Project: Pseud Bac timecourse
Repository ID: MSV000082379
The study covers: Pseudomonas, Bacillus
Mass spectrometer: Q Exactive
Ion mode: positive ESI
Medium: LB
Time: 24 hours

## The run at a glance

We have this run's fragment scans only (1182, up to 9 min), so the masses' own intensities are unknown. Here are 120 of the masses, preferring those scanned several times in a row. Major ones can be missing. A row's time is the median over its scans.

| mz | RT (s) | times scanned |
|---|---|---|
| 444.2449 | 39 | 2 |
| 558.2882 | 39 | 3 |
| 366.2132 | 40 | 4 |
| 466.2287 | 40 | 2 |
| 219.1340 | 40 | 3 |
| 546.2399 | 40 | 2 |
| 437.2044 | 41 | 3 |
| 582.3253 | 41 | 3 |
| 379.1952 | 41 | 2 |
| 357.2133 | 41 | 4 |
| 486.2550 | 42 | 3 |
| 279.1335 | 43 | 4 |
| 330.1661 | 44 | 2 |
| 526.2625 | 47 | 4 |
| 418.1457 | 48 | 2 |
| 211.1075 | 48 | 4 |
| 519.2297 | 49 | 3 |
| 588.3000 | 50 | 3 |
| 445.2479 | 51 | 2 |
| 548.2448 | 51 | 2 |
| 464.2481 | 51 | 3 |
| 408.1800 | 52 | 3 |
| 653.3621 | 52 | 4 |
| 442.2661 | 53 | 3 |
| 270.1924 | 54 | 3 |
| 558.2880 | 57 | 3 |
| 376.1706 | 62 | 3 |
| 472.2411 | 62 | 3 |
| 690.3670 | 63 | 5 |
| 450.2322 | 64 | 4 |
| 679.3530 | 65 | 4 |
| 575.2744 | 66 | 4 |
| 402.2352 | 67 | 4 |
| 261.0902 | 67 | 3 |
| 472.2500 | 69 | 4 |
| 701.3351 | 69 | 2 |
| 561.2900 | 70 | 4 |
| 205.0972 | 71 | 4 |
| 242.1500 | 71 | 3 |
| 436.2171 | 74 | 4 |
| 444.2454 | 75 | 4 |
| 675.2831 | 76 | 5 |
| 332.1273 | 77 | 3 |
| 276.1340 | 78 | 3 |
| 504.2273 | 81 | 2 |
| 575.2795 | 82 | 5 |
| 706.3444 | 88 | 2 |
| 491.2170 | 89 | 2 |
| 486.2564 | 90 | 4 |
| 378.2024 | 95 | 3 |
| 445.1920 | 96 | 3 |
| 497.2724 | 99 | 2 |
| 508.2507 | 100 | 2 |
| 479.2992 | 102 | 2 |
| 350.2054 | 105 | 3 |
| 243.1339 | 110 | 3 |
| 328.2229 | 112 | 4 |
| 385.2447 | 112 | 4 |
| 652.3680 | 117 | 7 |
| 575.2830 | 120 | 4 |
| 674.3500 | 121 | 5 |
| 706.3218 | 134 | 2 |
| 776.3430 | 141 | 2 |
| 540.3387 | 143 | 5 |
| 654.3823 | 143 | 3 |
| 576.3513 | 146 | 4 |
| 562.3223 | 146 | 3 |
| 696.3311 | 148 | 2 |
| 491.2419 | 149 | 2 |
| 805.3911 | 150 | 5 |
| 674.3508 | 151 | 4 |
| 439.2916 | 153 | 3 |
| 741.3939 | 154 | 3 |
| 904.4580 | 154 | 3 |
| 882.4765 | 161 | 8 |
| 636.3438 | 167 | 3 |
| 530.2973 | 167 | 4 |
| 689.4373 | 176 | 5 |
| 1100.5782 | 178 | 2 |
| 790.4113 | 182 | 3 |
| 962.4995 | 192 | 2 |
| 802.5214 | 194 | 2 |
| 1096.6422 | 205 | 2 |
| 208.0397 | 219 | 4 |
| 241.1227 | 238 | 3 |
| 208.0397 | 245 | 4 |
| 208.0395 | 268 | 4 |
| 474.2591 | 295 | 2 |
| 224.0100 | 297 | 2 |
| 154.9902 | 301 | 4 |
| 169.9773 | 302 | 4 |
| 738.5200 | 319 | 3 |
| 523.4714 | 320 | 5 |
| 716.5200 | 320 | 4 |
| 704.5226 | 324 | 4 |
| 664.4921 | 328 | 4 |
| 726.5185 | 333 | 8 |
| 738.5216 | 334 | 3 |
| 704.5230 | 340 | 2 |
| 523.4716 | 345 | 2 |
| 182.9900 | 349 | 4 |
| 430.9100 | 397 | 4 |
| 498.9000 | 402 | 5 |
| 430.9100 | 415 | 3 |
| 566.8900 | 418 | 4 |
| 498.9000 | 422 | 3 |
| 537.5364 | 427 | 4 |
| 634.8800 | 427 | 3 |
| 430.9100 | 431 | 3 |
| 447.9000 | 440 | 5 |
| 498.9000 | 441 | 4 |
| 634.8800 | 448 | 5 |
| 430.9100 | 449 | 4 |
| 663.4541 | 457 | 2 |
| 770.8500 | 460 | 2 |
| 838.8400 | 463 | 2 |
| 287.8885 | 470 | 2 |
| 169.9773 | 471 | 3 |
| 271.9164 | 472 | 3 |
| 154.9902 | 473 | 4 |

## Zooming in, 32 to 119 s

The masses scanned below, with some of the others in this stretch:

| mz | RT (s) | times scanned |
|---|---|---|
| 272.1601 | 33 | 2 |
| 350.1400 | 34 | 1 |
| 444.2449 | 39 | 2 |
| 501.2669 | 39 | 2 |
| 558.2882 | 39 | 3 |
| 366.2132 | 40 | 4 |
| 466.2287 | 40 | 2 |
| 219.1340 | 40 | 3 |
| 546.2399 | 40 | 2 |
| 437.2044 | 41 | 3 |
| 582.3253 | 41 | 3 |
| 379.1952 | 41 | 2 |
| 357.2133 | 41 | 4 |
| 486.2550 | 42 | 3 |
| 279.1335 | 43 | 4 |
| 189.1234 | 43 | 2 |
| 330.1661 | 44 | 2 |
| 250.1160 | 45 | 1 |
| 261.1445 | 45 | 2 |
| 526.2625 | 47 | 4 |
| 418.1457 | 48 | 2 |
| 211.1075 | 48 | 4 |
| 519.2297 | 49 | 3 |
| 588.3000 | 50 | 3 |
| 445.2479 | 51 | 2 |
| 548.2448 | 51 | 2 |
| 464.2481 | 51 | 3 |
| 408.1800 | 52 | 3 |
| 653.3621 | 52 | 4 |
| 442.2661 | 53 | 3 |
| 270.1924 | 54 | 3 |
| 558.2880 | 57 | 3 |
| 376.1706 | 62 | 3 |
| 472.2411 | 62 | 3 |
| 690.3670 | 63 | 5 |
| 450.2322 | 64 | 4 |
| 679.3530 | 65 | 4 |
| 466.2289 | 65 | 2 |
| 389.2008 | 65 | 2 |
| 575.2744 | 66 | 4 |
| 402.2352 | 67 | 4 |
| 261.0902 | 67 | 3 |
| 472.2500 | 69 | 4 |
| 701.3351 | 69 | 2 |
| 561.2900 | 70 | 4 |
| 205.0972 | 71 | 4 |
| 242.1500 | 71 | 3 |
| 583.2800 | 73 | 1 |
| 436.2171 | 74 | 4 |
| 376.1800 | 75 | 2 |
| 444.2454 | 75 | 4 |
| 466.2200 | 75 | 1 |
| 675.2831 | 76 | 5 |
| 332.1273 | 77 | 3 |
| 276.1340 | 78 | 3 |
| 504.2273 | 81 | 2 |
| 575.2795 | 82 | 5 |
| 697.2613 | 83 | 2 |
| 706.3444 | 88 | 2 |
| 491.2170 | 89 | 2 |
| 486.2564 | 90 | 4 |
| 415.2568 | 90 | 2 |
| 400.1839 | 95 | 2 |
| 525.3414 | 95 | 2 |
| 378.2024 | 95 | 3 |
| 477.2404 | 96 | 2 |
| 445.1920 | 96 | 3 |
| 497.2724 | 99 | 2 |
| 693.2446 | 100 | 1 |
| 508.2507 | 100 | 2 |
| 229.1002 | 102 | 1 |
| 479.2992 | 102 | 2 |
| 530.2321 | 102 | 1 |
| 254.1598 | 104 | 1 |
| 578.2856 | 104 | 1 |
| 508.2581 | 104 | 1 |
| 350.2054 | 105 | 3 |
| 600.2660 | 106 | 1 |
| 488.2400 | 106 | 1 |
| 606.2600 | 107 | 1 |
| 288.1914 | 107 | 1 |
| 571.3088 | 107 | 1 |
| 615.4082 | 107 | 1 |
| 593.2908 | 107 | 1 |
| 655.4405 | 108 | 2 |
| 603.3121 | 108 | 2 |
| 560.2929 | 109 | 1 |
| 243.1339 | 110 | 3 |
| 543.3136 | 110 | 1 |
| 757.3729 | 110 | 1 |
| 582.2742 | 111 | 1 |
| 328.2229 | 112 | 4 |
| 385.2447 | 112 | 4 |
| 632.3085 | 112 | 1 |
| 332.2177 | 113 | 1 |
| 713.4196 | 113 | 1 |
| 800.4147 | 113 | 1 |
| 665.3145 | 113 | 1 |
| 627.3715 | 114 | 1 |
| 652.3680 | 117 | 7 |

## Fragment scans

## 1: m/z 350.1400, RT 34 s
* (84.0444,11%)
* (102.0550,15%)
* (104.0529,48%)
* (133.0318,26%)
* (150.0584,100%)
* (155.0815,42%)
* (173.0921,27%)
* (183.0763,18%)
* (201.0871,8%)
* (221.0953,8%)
Tentatively Glu-Ala-Met, CSCCC(NC(=O)C(C)NC(=O)C(N)CCC(=O)O)C(=O)O or a related isomer (C13H23N3O6S, [M+H]+). Estimated probability 0.63. Class: Polypeptides.
Peak assignments: 84.0444 C4H6NO+ | 102.0550 C4H8NO2+ | 104.0529 C4H10NS+ | 133.0318 C5H9O2S+ | 150.0584 C5H12NO2S+ | 155.0815 C7H11N2O2+ | 173.0921 C7H13N2O3+ | 183.0763 C8H11N2O3+ | 201.0871 C8H13N2O4+ | 221.0953 C8H17N2O3S+

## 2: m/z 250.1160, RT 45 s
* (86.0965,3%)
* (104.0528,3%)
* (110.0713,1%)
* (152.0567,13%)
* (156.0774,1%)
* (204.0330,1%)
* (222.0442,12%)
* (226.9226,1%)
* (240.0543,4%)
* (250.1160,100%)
Tentative composition C10H17N3NaO3+. This ion alone may not settle the call.

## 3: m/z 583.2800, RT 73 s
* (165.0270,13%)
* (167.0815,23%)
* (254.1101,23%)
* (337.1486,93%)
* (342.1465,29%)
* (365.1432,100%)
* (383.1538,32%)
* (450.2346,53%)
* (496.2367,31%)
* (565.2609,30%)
Fragments with one fitting formula: 167.0815 C8H11N2O2+.

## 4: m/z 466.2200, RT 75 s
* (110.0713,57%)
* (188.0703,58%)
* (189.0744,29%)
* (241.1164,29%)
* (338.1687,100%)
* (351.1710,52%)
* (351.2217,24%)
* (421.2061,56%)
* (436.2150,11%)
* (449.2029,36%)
Fragments with one fitting formula: 110.0713 C5H8N3+. Often a marker: 110.0713 (histidine immonium); isomers are possible.

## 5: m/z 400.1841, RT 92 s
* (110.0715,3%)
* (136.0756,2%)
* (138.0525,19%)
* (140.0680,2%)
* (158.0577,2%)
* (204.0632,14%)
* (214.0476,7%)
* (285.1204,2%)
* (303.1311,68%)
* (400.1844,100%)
Tentatively Tyr-Val-Pro, CC(C)C(NC(=O)C(N)Cc1ccc(O)cc1)C(=O)N1CCCC1C(=O)O or a related isomer (C19H27N3O5, [M+Na]+). Estimated probability 0.52. Class: Carboxylic acids and derivatives.
Chance of each structure for C19H27N3O5 [M+Na]+: 0.19 Tyr-Val-Pro, CC(C)C(NC(=O)C(N)Cc1ccc(O)cc1)C(=O)N1CCCC1C(=O)O | 0.12 Val-Tyr-Pro, CC(C)C(N)C(=O)NC(Cc1ccc(O)cc1)C(=O)N1CCCC1C(=O)O | 0.69 other
Peak assignments: 110.0715 C5H8N3+ | 138.0525 C5H9NNaO2+ | 204.0632 C9H11NNaO3+ | 214.0476 C10H9NNaO3+ | 303.1311 C14H20N2NaO4+ (loss of C5H7NO) | 400.1844 C19H27N3NaO5+ precursor

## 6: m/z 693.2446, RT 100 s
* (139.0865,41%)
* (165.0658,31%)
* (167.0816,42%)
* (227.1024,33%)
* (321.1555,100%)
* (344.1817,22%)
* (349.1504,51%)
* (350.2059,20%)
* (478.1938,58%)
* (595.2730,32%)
Tentative composition C26H42N6O14P+. Estimated probability 0.55.
Chance of each structure for C26H41N6O14P [M+H]+: 0.13 CC(NC(=O)C1CCC(=O)N1)C(=O)NC(COP(=O)(O)O)C(=O)N1CCCC1C(=O)NC(CCC(=O)O)C(=O)NC(C(=O)O)C(C)C (in silico) | 0.87 other
Peak assignments: 167.0816 C8H11N2O2+ | 595.2730 C26H39N6O10+ (loss of H3PO4)

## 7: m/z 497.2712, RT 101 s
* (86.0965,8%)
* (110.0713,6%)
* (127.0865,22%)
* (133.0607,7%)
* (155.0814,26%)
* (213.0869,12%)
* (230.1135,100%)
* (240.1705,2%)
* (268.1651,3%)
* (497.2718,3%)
Tentatively CCC(C)C(NC(=O)C1CCCN1C(=O)CN)C(=O)N1CCCC1C(=O)NC(CC(N)=O)C(=O)O or a related isomer (C22H36N6O7, [M+H]+). Estimated probability 0.52.
Peak assignments: 86.0965 C5H12N+ | 110.0713 C5H8N3+ | 127.0865 C6H11N2O+ | 133.0607 C4H9N2O3+ | 155.0814 C7H11N2O2+ | 213.0869 C9H13N2O4+ | 230.1135 C9H16N3O4+ | 497.2718 C22H37N6O7+ precursor

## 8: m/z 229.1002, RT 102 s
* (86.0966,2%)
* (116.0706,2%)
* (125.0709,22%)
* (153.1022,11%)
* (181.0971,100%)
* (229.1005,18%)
Tentatively cyclo(methionylpropyl), CSCCC1NC(=O)C2CCCN2C1=O or a related isomer (C10H16N2O2S, [M+H]+). Estimated probability 0.59.
Peak assignments: 125.0709 C6H9N2O+ | 153.1022 C8H13N2O+ (loss of C2H4OS) | 181.0971 C9H13N2O2+ (loss of CH4S) | 229.1005 C10H17N2O2S+ precursor

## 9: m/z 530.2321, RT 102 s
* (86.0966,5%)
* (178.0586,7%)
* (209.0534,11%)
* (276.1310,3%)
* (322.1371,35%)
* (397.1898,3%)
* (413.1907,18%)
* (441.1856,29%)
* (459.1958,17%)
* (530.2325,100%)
Tentative composition C22H33N7NaO7+. This ion alone may not settle the call. Estimated probability 0.73.
Peak assignments: 86.0966 C5H12N+ | 178.0586 C6H9N3NaO2+ | 209.0534 C7H10N2NaO4+ | 413.1907 C18H26N6NaO4+ | 441.1856 C19H26N6NaO5+ (loss of C3H7NO2) | 459.1958 C19H28N6NaO6+ (loss of C3H5NO) | 530.2325 C22H33N7NaO7+ precursor

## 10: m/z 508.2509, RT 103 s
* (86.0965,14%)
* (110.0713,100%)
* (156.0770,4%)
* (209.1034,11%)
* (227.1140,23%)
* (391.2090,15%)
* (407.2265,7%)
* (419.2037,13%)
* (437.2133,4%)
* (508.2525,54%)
Ion C22H34N7O7+, likely [M+H]+ of C22H33N7O7; structure open. A better scan would help confirm this. Estimated probability 0.87.
Chance of each structure for C22H33N7O7 [M+H]+: 0.17 CCC(C)C(NC(=O)CNC(=O)C1CCC(=O)N1)C(=O)NC(Cc1cnc[nH]1)C(=O)NC(C)C(=O)O (in silico) | 0.83 other
Peak assignments: 86.0965 C5H12N+ | 110.0713 C5H8N3+ | 209.1034 C9H13N4O2+ | 227.1140 C9H15N4O3+ | 391.2090 C18H27N6O4+ | 419.2037 C19H27N6O5+ (loss of C3H7NO2) | 437.2133 C19H29N6O6+ (loss of C3H5NO) | 508.2525 C22H34N7O7+ precursor

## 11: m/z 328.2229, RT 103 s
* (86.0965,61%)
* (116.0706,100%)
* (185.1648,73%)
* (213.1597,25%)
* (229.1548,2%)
Ion C16H30N3O4+, likely [M+H]+ of C16H29N3O4; structure open. Estimated probability 1.00. Class: Carboxylic acids and derivatives.
Chance of each structure for C16H29N3O4 [M+H]+: 0.29 Val-Leu-Pro, CC(C)CC(NC(=O)C(N)C(C)C)C(=O)N1CCCC1C(=O)O | 0.14 Val-Ile-Pro, CCC(C)C(NC(=O)C(N)C(C)C)C(=O)N1CCCC1C(=O)O | 0.06 Ile-Val-Pro, CCC(C)C(N)C(=O)NC(C(=O)N1CCCC1C(=O)O)C(C)C | 0.05 Leu-Val-Pro, CC(C)CC(N)C(=O)NC(C(=O)N1CCCC1C(=O)O)C(C)C | 0.46 other
Peak assignments: 86.0965 C5H12N+ | 116.0706 C5H10NO2+ | 185.1648 C10H21N2O+ | 213.1597 C11H21N2O2+

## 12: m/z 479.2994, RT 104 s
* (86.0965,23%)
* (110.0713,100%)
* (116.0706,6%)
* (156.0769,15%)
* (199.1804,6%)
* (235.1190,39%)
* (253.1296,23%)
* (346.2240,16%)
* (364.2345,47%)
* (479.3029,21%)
Fragments with one fitting formula: 156.0769 C6H10N3O2+, 116.0706 C5H10NO2+, 110.0713 C5H8N3+, 86.0965 C5H12N+. Often a marker: 110.0713 (histidine immonium), 86.0965 (leucine or isoleucine immonium); isomers are possible.

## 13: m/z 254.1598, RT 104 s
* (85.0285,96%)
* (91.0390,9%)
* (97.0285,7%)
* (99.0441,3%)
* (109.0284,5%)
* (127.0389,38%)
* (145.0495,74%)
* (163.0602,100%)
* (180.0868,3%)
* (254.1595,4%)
Ion C10H24NO6+, likely [M+NH4]+ of C10H20O6; structure open. Much of the strong signal is not assigned to this ion.

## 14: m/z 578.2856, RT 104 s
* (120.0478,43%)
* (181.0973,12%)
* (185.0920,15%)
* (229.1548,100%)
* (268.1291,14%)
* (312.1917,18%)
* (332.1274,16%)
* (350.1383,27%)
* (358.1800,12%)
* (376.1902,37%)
Tentative composition C24H44N5O9S+. Estimated probability 0.59.
Peak assignments: 120.0478 C4H10NOS+ | 181.0973 C9H13N2O2+ | 185.0920 C8H13N2O3+ | 229.1548 C11H21N2O3+ | 268.1291 C12H18N3O4+ | 312.1917 C15H26N3O4+ | 332.1274 C13H22N3O5S+ | 350.1383 C13H24N3O6S+ | 358.1800 C16H28N3O4S+ | 376.1902 C16H30N3O5S+

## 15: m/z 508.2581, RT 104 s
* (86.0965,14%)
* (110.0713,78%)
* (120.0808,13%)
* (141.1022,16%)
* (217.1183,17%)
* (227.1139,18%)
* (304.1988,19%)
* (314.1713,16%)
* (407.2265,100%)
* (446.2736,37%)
Fragments with one fitting formula: 141.1022 C7H13N2O+, 120.0808 C8H10N+, 110.0713 C5H8N3+, 86.0965 C5H12N+. Often a marker: 110.0713 (histidine immonium); isomers are possible.

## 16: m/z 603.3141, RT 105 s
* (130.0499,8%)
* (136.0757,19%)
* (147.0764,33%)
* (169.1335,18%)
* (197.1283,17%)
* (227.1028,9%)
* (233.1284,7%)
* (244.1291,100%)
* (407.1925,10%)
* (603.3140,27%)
Likely CC(C)C(N)C(=O)N1CCCC1C(=O)NC(Cc1ccc(O)cc1)C(=O)N1CCCC1C(=O)NC(CCC(N)=O)C(=O)O or a close isomer (C29H42N6O8, [M+H]+). Estimated probability 0.78. Class: Polypeptides.
Peak assignments: 130.0499 C5H8NO3+ | 136.0757 C8H10NO+ | 147.0764 C5H11N2O3+ | 169.1335 C9H17N2O+ | 197.1283 C10H17N2O2+ | 227.1028 C10H15N2O4+ | 233.1284 C13H17N2O2+ | 244.1291 C10H18N3O4+ | 407.1925 C19H27N4O6+ | 603.3140 C29H43N6O8+ precursor

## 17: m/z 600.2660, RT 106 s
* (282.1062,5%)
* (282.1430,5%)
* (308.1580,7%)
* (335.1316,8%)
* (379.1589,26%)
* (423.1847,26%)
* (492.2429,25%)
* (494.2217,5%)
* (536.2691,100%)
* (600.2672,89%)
Tentative composition C24H43N5NaO9S+. This ion alone may not settle the call. Estimated probability 0.65.
Peak assignments: 282.1430 C11H21N3NaO4+ | 308.1580 C13H23N3NaO4+ | 492.2429 C21H35N5NaO7+ | 494.2217 C20H33N5NaO8+ | 536.2691 C23H39N5NaO8+ (loss of CH4OS) | 600.2672 C24H43N5NaO9S+ precursor

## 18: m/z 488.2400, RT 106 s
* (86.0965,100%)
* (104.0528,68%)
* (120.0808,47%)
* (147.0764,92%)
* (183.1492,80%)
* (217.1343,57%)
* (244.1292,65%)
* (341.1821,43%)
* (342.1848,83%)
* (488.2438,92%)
Fragments with one fitting formula: 147.0764 C5H11N2O3+, 120.0808 C8H10N+, 86.0965 C5H12N+. Often a marker: 120.0808 (phenylalanine immonium), 86.0965 (leucine or isoleucine immonium); isomers are possible.

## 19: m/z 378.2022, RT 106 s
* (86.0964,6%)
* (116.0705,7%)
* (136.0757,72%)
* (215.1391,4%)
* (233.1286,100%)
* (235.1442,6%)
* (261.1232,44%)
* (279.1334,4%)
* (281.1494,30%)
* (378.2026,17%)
This mass peaks at the same time as that of scan 5, and the two masses fit one molecule, C19H27N3O5, as [M+Na]+ there and [M+H]+ here. The ion is then C19H28N3O5+.
Chance of each structure for C19H27N3O5 [M+H]+: 0.48 Pro-Tyr-Val, CC(C)C(NC(=O)C(Cc1ccc(O)cc1)NC(=O)C1CCCN1)C(=O)O | 0.52 other
Peak assignments: 86.0964 C5H12N+ | 116.0705 C5H10NO2+ | 136.0757 C8H10NO+ | 215.1391 C10H19N2O3+ | 233.1286 C13H17N2O2+ | 235.1442 C13H19N2O2+ | 261.1232 C14H17N2O3+ | 281.1494 C14H21N2O4+ (loss of C5H7NO) | 378.2026 C19H28N3O5+ precursor

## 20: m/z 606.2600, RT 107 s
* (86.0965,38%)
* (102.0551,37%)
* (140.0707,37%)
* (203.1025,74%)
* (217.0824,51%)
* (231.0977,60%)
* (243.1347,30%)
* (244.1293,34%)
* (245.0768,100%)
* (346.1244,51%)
Ion C24H40N5O13+, likely [M+H]+ of C24H39N5O13; structure open. Estimated probability 0.93.
Peak assignments: 86.0965 C5H12N+ | 102.0551 C4H8NO2+ | 140.0707 C7H10NO2+ | 203.1025 C8H15N2O4+ | 217.0824 C8H13N2O5+ | 231.0977 C9H15N2O5+ | 243.1347 C11H19N2O4+ | 244.1293 C10H18N3O4+ | 245.0768 C9H13N2O6+ | 346.1244 C13H20N3O8+

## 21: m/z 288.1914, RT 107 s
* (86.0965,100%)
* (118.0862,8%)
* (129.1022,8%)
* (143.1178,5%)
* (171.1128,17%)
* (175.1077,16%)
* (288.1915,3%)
Tentatively Ile-Gly-Val, CCC(C)C(N)C(=O)NCC(=O)NC(C(=O)O)C(C)C or a related isomer (C13H25N3O4, [M+H]+). Estimated probability 0.57. Class: Polypeptides.
Peak assignments: 86.0965 C5H12N+ | 118.0862 C5H12NO2+ | 129.1022 C6H13N2O+ | 143.1178 C7H15N2O+ | 171.1128 C8H15N2O2+ | 175.1077 C7H15N2O3+ | 288.1915 C13H26N3O4+ precursor

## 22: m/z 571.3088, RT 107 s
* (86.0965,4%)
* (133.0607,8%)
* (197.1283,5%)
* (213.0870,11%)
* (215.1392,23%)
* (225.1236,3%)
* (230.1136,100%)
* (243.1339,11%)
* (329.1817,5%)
Ion C25H43N6O9+, likely [M+H]+ of C25H42N6O9; structure open. Estimated probability 0.98.
Chance of each structure for C25H42N6O9 [M+H]+: 0.49 CCC(C)C(NC(=O)C(N)CCC(=O)O)C(=O)NC(C(=O)N1CCCC1C(=O)NC(CC(N)=O)C(=O)O)C(C)C | 0.51 other
Peak assignments: 133.0607 C4H9N2O3+ | 197.1283 C10H17N2O2+ | 213.0870 C9H13N2O4+ | 215.1392 C10H19N2O3+ | 230.1136 C9H16N3O4+ | 243.1339 C11H19N2O4+

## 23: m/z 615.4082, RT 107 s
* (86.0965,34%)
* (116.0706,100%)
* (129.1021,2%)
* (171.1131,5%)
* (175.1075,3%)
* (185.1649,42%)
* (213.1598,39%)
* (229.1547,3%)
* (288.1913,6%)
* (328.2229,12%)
Fragments with one fitting formula: 171.1131 C8H15N2O2+, 116.0706 C5H10NO2+, 86.0965 C5H12N+. Often a marker: 86.0965 (leucine or isoleucine immonium); isomers are possible. Ranked ion formulas (unconfirmed): C29H55N6O8+ 0.13.

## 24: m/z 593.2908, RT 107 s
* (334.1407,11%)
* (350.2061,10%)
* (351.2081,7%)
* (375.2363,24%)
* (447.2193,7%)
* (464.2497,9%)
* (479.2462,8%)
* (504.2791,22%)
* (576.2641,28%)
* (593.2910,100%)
Elutes with scan 22, and together they fit one molecule, C25H42N6O9, as [M+H]+ there and [M+Na]+ here. The ion is then C25H42N6NaO9+.
Peak assignments: 334.1407 C16H20N3O5+ | 351.2081 C22H27N2O2+ | 504.2791 C23H39N5NaO6+ (loss of C2H3NO3) | 576.2641 C25H39N5NaO9+ (loss of NH3) | 593.2910 C25H42N6NaO9+ precursor

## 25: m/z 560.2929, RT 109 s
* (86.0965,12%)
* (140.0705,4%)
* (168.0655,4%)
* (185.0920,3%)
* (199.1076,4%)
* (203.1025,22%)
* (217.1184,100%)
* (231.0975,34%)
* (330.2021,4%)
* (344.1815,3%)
Ion C24H42N5O10+, likely [M+H]+ of C24H41N5O10; structure open. Estimated probability 0.99. Class: Polypeptides.
Chance of each structure for C24H41N5O10 [M+H]+: 0.12 CCC(C)C(NC(=O)C(CCC(=O)O)NC(=O)C(N)C(C)O)C(=O)N1CCCC1C(=O)NC(C(=O)O)C(C)O (in silico) | 0.07 CC(C)CC(NC(=O)C(CCC(=O)O)NC(=O)C(N)C(C)O)C(=O)N1CCCC1C(=O)NC(C(=O)O)C(C)O (in silico) | 0.81 other
Peak assignments: 86.0965 C5H12N+ | 199.1076 C9H15N2O3+ | 203.1025 C8H15N2O4+ | 217.1184 C9H17N2O4+ | 231.0975 C9H15N2O5+ | 330.2021 C15H28N3O5+

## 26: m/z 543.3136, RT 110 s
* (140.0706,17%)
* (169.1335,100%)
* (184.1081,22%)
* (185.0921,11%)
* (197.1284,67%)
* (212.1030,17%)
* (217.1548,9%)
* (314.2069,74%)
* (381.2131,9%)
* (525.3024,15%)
Ion C24H43N6O8+, likely [M+H]+ of C24H42N6O8; structure open. Estimated probability 1.00. Class: Polypeptides.
Chance of each structure for C24H42N6O8 [M+H]+: 0.18 CC(C)C(NC(=O)C(NC(=O)C1CCCN1C(=O)C(NC(=O)C(N)CCC(N)=O)C(C)O)C(C)C)C(=O)O (in silico) | 0.82 other
Peak assignments: 140.0706 C7H10NO2+ | 169.1335 C9H17N2O+ | 184.1081 C8H14N3O2+ | 185.0921 C8H13N2O3+ | 197.1284 C10H17N2O2+ | 212.1030 C9H14N3O3+ | 217.1548 C10H21N2O3+ | 314.2069 C15H28N3O4+ | 381.2131 C18H29N4O5+ | 525.3024 C24H41N6O7+ (loss of H2O)

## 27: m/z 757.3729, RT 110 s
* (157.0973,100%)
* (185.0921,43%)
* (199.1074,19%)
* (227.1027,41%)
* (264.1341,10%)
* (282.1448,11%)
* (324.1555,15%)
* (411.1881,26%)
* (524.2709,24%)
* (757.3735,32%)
Ion C32H53N8O13+, likely [M+H]+ of C32H52N8O13; structure open. Estimated probability 0.81.
Peak assignments: 157.0973 C7H13N2O2+ | 185.0921 C8H13N2O3+ | 199.1074 C9H15N2O3+ | 227.1027 C10H15N2O4+ | 264.1341 C13H18N3O3+ | 282.1448 C13H20N3O4+ | 757.3735 C32H53N8O13+ precursor

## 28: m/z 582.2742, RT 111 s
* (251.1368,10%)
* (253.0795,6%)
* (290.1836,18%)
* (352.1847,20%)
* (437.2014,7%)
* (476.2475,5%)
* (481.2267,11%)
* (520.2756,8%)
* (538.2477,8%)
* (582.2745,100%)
Elutes with scan 25, and the two masses fit one molecule, C24H41N5O10, as [M+H]+ there and [M+Na]+ here. The ion is then C24H41N5NaO10+.
Peak assignments: 251.1368 C11H20N2NaO3+ | 253.0795 C9H14N2NaO5+ | 352.1847 C15H27N3NaO5+ | 481.2267 C20H34N4NaO8+ | 520.2756 C23H39N5NaO7+ (loss of CH2O3) | 538.2477 C22H37N5NaO9+ (loss of C2H4O) | 582.2745 C24H41N5NaO10+ precursor

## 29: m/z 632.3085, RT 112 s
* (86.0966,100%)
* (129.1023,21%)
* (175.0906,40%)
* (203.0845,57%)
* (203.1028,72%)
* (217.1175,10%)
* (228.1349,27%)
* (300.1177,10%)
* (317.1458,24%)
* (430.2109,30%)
Ion C26H46N7O9S+, likely [M+H]+ of C26H45N7O9S; structure open. Estimated probability 0.89. Class: Polypeptides.
Peak assignments: 86.0966 C5H12N+ | 129.1023 C6H13N2O+ | 175.0906 C7H15N2OS+ | 203.0845 C8H15N2O2S+ | 203.1028 C8H15N2O4+ | 217.1175 C9H17N2O4+ | 228.1349 C10H18N3O3+ | 317.1458 C12H21N4O6+

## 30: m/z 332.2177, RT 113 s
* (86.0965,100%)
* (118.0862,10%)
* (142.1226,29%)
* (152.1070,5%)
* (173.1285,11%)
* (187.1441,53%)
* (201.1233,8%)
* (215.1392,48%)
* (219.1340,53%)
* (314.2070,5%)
Ion C15H30N3O5+, likely [M+H]+ of C15H29N3O5; structure open. Estimated probability 1.00. Class: Polypeptides.
Chance of each structure for C15H29N3O5 [M+H]+: 0.28 Ile-Thr-Val, CCC(C)C(N)C(=O)NC(C(=O)NC(C(=O)O)C(C)C)C(C)O | 0.18 Leu-Thr-Val, CC(C)CC(N)C(=O)NC(C(=O)NC(C(=O)O)C(C)C)C(C)O | 0.54 other
Peak assignments: 86.0965 C5H12N+ | 118.0862 C5H12NO2+ | 142.1226 C8H16NO+ | 152.1070 C9H14NO+ | 173.1285 C8H17N2O2+ | 187.1441 C9H19N2O2+ | 201.1233 C9H17N2O3+ | 215.1392 C10H19N2O3+ | 219.1340 C9H19N2O4+ | 314.2070 C15H28N3O4+ (loss of H2O)

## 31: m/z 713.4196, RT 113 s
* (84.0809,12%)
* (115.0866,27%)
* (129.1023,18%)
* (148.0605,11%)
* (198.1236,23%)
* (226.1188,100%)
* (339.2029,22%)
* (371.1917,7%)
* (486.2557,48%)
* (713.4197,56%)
Ion C32H57N8O10+, likely [M+H]+ of C32H56N8O10; structure open. Estimated probability 0.99.
Peak assignments: 84.0809 C5H10N+ | 115.0866 C5H11N2O+ | 129.1023 C6H13N2O+ | 148.0605 C5H10NO4+ | 198.1236 C9H16N3O2+ | 226.1188 C10H16N3O3+ | 486.2557 C21H36N5O8+ | 713.4197 C32H57N8O10+ precursor

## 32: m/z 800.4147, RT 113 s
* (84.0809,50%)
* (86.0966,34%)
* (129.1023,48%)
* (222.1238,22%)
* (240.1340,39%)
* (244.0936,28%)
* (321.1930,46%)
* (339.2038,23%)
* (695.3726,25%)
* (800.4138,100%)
Fragments with one fitting formula: 129.1023 C6H13N2O+, 86.0966 C5H12N+, 84.0809 C5H10N+. Often a marker: 86.0966 (leucine or isoleucine immonium), 84.0809 (lysine or pipecolate immonium); isomers are possible.

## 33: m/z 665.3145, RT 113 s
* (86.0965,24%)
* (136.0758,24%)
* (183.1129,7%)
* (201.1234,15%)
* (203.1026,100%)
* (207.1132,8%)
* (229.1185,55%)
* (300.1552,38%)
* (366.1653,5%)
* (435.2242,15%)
Ion C30H45N6O11+, likely [M+H]+ of C30H44N6O11; structure open. Estimated probability 0.99. Class: Polypeptides.
Chance of each structure for C30H44N6O11 [M+H]+: 0.17 CC(C)CC(N)C(=O)NC(CC(=O)O)C(=O)NC(C)C(=O)NC(Cc1ccc(O)cc1)C(=O)N1CCCC1C(=O)NC(CO)C(=O)O (in silico) | 0.83 other
Peak assignments: 86.0965 C5H12N+ | 136.0758 C8H10NO+ | 183.1129 C9H15N2O2+ | 201.1234 C9H17N2O3+ | 203.1026 C8H15N2O4+ | 207.1132 C11H15N2O2+ | 229.1185 C10H17N2O4+ | 300.1552 C13H22N3O5+ | 366.1653 C17H24N3O6+

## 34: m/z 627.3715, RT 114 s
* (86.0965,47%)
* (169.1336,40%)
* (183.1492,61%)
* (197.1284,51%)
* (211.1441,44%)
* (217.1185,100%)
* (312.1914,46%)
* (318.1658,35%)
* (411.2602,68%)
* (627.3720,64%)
Tentatively CCC(C)C(NC(=O)C1CCCN1C(=O)C(N)C(C)C)C(=O)NC(C(=O)N1CCCC1C(=O)NC(C(=O)O)C(C)O)C(C)O or a related isomer (C29H50N6O9, [M+H]+). Estimated probability 0.52. Class: Polypeptides.
Chance of each structure for C29H50N6O9 [M+H]+: 0.26 CCC(C)C(NC(=O)C1CCCN1C(=O)C(N)C(C)C)C(=O)NC(C(=O)N1CCCC1C(=O)NC(C(=O)O)C(C)O)C(C)O | 0.06 CC(C)CC(NC(=O)C1CCCN1C(=O)C(N)C(C)C)C(=O)NC(C(=O)N1CCCC1C(=O)NC(C(=O)O)C(C)O)C(C)O (in silico) | 0.68 other
Peak assignments: 86.0965 C5H12N+ | 169.1336 C9H17N2O+ | 183.1492 C10H19N2O+ | 197.1284 C10H17N2O2+ | 211.1441 C11H19N2O2+ | 217.1185 C9H17N2O4+ | 312.1914 C15H26N3O4+ | 318.1658 C13H24N3O6+ | 627.3720 C29H51N6O9+ precursor

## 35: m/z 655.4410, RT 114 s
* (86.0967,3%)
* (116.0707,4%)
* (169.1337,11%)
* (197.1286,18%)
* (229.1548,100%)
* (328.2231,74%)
Appears at about the same time as scan 11, and the two masses fit one molecule, C16H29N3O4, as [M+H]+ there and [2M+H]+ here. The ion is then C32H59N6O8+.
Peak assignments: 116.0707 C5H10NO2+ | 169.1337 C9H17N2O+ | 197.1286 C10H17N2O2+ | 229.1548 C11H21N2O3+ | 328.2231 C16H30N3O4+

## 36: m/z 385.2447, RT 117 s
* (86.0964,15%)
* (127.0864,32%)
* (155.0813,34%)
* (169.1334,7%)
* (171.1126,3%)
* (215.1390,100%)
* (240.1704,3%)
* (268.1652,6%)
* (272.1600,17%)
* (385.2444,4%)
Ion C18H33N4O5+, likely [M+H]+ of C18H32N4O5; structure open. Estimated probability 1.00. Class: Polypeptides.
Chance of each structure for C18H32N4O5 [M+H]+: 0.11 CCC(C)C(N)C(=O)NCC(=O)N1CCCC1C(=O)NC(C(=O)O)C(C)C (in silico) | 0.11 CC(C)CC(N)C(=O)NCC(=O)N1CCCC1C(=O)NC(C(=O)O)C(C)C (in silico) | 0.78 other
Peak assignments: 86.0964 C5H12N+ | 127.0864 C6H11N2O+ | 155.0813 C7H11N2O2+ | 169.1334 C9H17N2O+ | 215.1390 C10H19N2O3+ | 268.1652 C13H22N3O3+ | 272.1600 C12H22N3O4+ | 385.2444 C18H33N4O5+ precursor

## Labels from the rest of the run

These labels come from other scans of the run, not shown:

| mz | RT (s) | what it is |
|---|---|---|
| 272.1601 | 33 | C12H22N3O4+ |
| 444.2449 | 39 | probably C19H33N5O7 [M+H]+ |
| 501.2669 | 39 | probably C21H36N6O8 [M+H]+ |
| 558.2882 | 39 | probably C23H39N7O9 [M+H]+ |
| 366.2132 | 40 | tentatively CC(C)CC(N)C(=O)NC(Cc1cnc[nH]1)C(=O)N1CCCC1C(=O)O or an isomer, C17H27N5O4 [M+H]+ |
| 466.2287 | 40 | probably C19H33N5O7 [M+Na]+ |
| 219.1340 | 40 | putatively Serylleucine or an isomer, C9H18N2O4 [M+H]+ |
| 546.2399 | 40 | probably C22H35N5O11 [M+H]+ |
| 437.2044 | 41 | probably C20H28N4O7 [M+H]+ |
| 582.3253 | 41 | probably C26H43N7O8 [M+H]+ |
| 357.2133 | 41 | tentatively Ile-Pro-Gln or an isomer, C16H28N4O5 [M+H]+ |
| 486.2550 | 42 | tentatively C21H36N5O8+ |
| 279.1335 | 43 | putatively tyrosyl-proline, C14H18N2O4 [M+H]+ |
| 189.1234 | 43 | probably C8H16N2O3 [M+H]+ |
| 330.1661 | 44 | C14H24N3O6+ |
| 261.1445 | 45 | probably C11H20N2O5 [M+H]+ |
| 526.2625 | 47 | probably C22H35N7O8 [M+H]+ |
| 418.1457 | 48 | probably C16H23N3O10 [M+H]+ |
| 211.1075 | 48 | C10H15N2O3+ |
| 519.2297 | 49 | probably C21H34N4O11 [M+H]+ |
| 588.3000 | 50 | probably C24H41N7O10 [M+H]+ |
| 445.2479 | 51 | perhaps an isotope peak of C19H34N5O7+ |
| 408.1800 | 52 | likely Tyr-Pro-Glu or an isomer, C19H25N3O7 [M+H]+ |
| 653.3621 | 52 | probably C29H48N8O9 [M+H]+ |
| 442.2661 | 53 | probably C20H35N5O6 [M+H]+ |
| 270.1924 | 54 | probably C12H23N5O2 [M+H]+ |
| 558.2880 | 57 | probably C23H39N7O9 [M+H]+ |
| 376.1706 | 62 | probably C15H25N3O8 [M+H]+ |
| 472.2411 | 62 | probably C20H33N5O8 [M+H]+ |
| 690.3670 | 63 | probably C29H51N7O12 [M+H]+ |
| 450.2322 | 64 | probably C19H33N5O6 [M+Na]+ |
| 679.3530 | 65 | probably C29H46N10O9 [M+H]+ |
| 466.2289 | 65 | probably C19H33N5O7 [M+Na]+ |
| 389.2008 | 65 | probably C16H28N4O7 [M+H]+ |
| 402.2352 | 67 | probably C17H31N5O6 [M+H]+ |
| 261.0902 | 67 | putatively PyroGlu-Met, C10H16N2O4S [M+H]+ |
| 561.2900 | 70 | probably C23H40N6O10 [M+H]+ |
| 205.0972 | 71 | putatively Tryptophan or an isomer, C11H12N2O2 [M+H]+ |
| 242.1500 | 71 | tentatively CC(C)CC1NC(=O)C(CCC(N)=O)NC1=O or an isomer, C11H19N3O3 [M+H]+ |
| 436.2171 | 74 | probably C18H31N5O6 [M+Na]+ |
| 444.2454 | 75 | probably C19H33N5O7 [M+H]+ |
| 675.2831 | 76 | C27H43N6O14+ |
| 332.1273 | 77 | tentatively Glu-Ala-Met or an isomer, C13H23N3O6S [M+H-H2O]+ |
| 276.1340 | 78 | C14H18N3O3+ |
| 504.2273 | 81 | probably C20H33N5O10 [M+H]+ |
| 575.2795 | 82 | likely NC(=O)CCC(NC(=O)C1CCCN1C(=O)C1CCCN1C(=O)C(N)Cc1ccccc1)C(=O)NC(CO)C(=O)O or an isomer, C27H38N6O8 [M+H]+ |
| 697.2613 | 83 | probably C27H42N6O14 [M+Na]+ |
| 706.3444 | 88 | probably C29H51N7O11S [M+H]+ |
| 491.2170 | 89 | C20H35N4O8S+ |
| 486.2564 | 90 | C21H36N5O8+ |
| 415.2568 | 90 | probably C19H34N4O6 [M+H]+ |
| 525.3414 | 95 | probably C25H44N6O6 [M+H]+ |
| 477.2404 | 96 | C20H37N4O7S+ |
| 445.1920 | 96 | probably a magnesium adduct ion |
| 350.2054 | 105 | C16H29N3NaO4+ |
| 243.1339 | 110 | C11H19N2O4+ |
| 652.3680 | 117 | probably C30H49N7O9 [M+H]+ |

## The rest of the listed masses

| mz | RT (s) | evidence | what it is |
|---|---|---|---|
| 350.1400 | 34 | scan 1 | tentatively Glu-Ala-Met or an isomer, C13H23N3O6S [M+H]+ |
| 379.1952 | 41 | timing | probably [M+Na]+ of the molecule that gives 357.2133 (tentatively Ile-Pro-Gln or an isomer) |
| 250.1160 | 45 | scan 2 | tentatively C10H17N3NaO3+ |
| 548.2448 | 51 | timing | probably [M+Na]+ of the molecule that gives 526.2625 (C22H35N7O8) |
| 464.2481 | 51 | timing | probably [M+Na]+ of the molecule that gives 442.2661 (C20H35N5O6) |
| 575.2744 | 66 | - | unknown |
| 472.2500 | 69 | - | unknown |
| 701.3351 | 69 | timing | probably [M+Na]+ of the molecule that gives 679.3530 (C29H46N10O9) |
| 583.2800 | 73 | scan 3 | unknown |
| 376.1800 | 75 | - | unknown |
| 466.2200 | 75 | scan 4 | unknown |
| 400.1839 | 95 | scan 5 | tentatively Tyr-Val-Pro or an isomer, C19H27N3O5 [M+Na]+ |
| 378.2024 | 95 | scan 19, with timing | probably [M+H]+ of the molecule that gives 400.1839 (tentatively Tyr-Val-Pro or an isomer) |
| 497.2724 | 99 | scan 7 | tentatively CCC(C)C(NC(=O)C1CCCN1C(=O)CN)C(=O)N1CCCC1C(=O)NC(CC(N)=O)C(=O)O or an isomer, C22H36N6O7 [M+H]+ |
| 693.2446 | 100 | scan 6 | tentatively C26H42N6O14P+ |
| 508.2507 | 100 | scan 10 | probably C22H33N7O7 [M+H]+ |
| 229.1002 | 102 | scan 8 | tentatively cyclo(methionylpropyl) or an isomer, C10H16N2O2S [M+H]+ |
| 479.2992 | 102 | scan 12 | unknown |
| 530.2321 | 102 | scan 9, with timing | probably [M+Na]+ of the molecule that gives 508.2507 (C22H33N7O7) |
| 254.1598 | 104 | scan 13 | probably C10H20O6 [M+NH4]+ (the spectrum may be mixed) |
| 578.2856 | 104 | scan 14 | tentatively C24H44N5O9S+ |
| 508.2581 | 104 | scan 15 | unknown |
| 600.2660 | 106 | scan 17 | tentatively C24H43N5NaO9S+ |
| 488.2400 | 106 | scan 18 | unknown |
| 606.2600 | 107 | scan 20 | probably C24H39N5O13 [M+H]+ |
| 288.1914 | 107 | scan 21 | tentatively Ile-Gly-Val or an isomer, C13H25N3O4 [M+H]+ |
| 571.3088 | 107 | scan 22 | probably C25H42N6O9 [M+H]+ |
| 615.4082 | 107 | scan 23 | unknown |
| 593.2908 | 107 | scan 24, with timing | probably [M+Na]+ of the molecule that gives 571.3088 (C25H42N6O9) |
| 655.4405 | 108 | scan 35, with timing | probably [2M+H]+ of the molecule that gives 328.2229 (C16H29N3O4) |
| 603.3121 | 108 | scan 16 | likely CC(C)C(N)C(=O)N1CCCC1C(=O)NC(Cc1ccc(O)cc1)C(=O)N1CCCC1C(=O)NC(CCC(N)=O)C(=O)O or an isomer, C29H42N6O8 [M+H]+ |
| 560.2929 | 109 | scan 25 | probably C24H41N5O10 [M+H]+ |
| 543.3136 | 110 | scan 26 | probably C24H42N6O8 [M+H]+ |
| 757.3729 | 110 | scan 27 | probably C32H52N8O13 [M+H]+ |
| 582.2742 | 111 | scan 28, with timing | probably [M+Na]+ of the molecule that gives 560.2929 (C24H41N5O10) |
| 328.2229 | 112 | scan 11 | probably C16H29N3O4 [M+H]+ |
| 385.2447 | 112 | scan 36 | probably C18H32N4O5 [M+H]+ |
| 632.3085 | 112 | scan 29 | probably C26H45N7O9S [M+H]+ |
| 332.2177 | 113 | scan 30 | probably C15H29N3O5 [M+H]+ |
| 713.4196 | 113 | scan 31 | probably C32H56N8O10 [M+H]+ |
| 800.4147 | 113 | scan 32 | unknown |
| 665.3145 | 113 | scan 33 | probably C30H44N6O11 [M+H]+ |
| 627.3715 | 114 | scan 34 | tentatively CCC(C)C(NC(=O)C1CCCN1C(=O)C(N)C(C)C)C(=O)NC(C(=O)N1CCCC1C(=O)NC(C(=O)O)C(C)O)C(C)O or an isomer, C29H50N6O9 [M+H]+ |

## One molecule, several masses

- At 41 s, 2 masses probably come from one molecule, tentatively Ile-Pro-Gln or an isomer (C16H28N4O5): 357.2133 [M+H]+ and 379.1952 [M+Na]+.
- At 47 s, 2 masses probably come from one molecule, C22H35N7O8: 526.2625 [M+H]+ and 548.2448 [M+Na]+.
- At 53 s, 2 masses probably come from one molecule, C20H35N5O6: 442.2661 [M+H]+ and 464.2481 [M+Na]+.
- At 65 s, 2 masses probably come from one molecule, C29H46N10O9: 679.3530 [M+H]+ and 701.3351 [M+Na]+.
- At 95 s, 2 masses probably come from one molecule, tentatively Tyr-Val-Pro or an isomer (C19H27N3O5): 400.1839 [M+Na]+ and 378.2024 [M+H]+.
- At 100 s, 2 masses probably come from one molecule, C22H33N7O7: 508.2507 [M+H]+ and 530.2321 [M+Na]+.
- At 107 s, 2 masses probably come from one molecule, C25H42N6O9: 571.3088 [M+H]+ and 593.2908 [M+Na]+.
- At 109 s, 2 masses probably come from one molecule, C24H41N5O10: 560.2929 [M+H]+ and 582.2742 [M+Na]+.
- At 112 s, 2 masses probably come from one molecule, C16H29N3O4: 328.2229 [M+H]+ and 655.4405 [2M+H]+.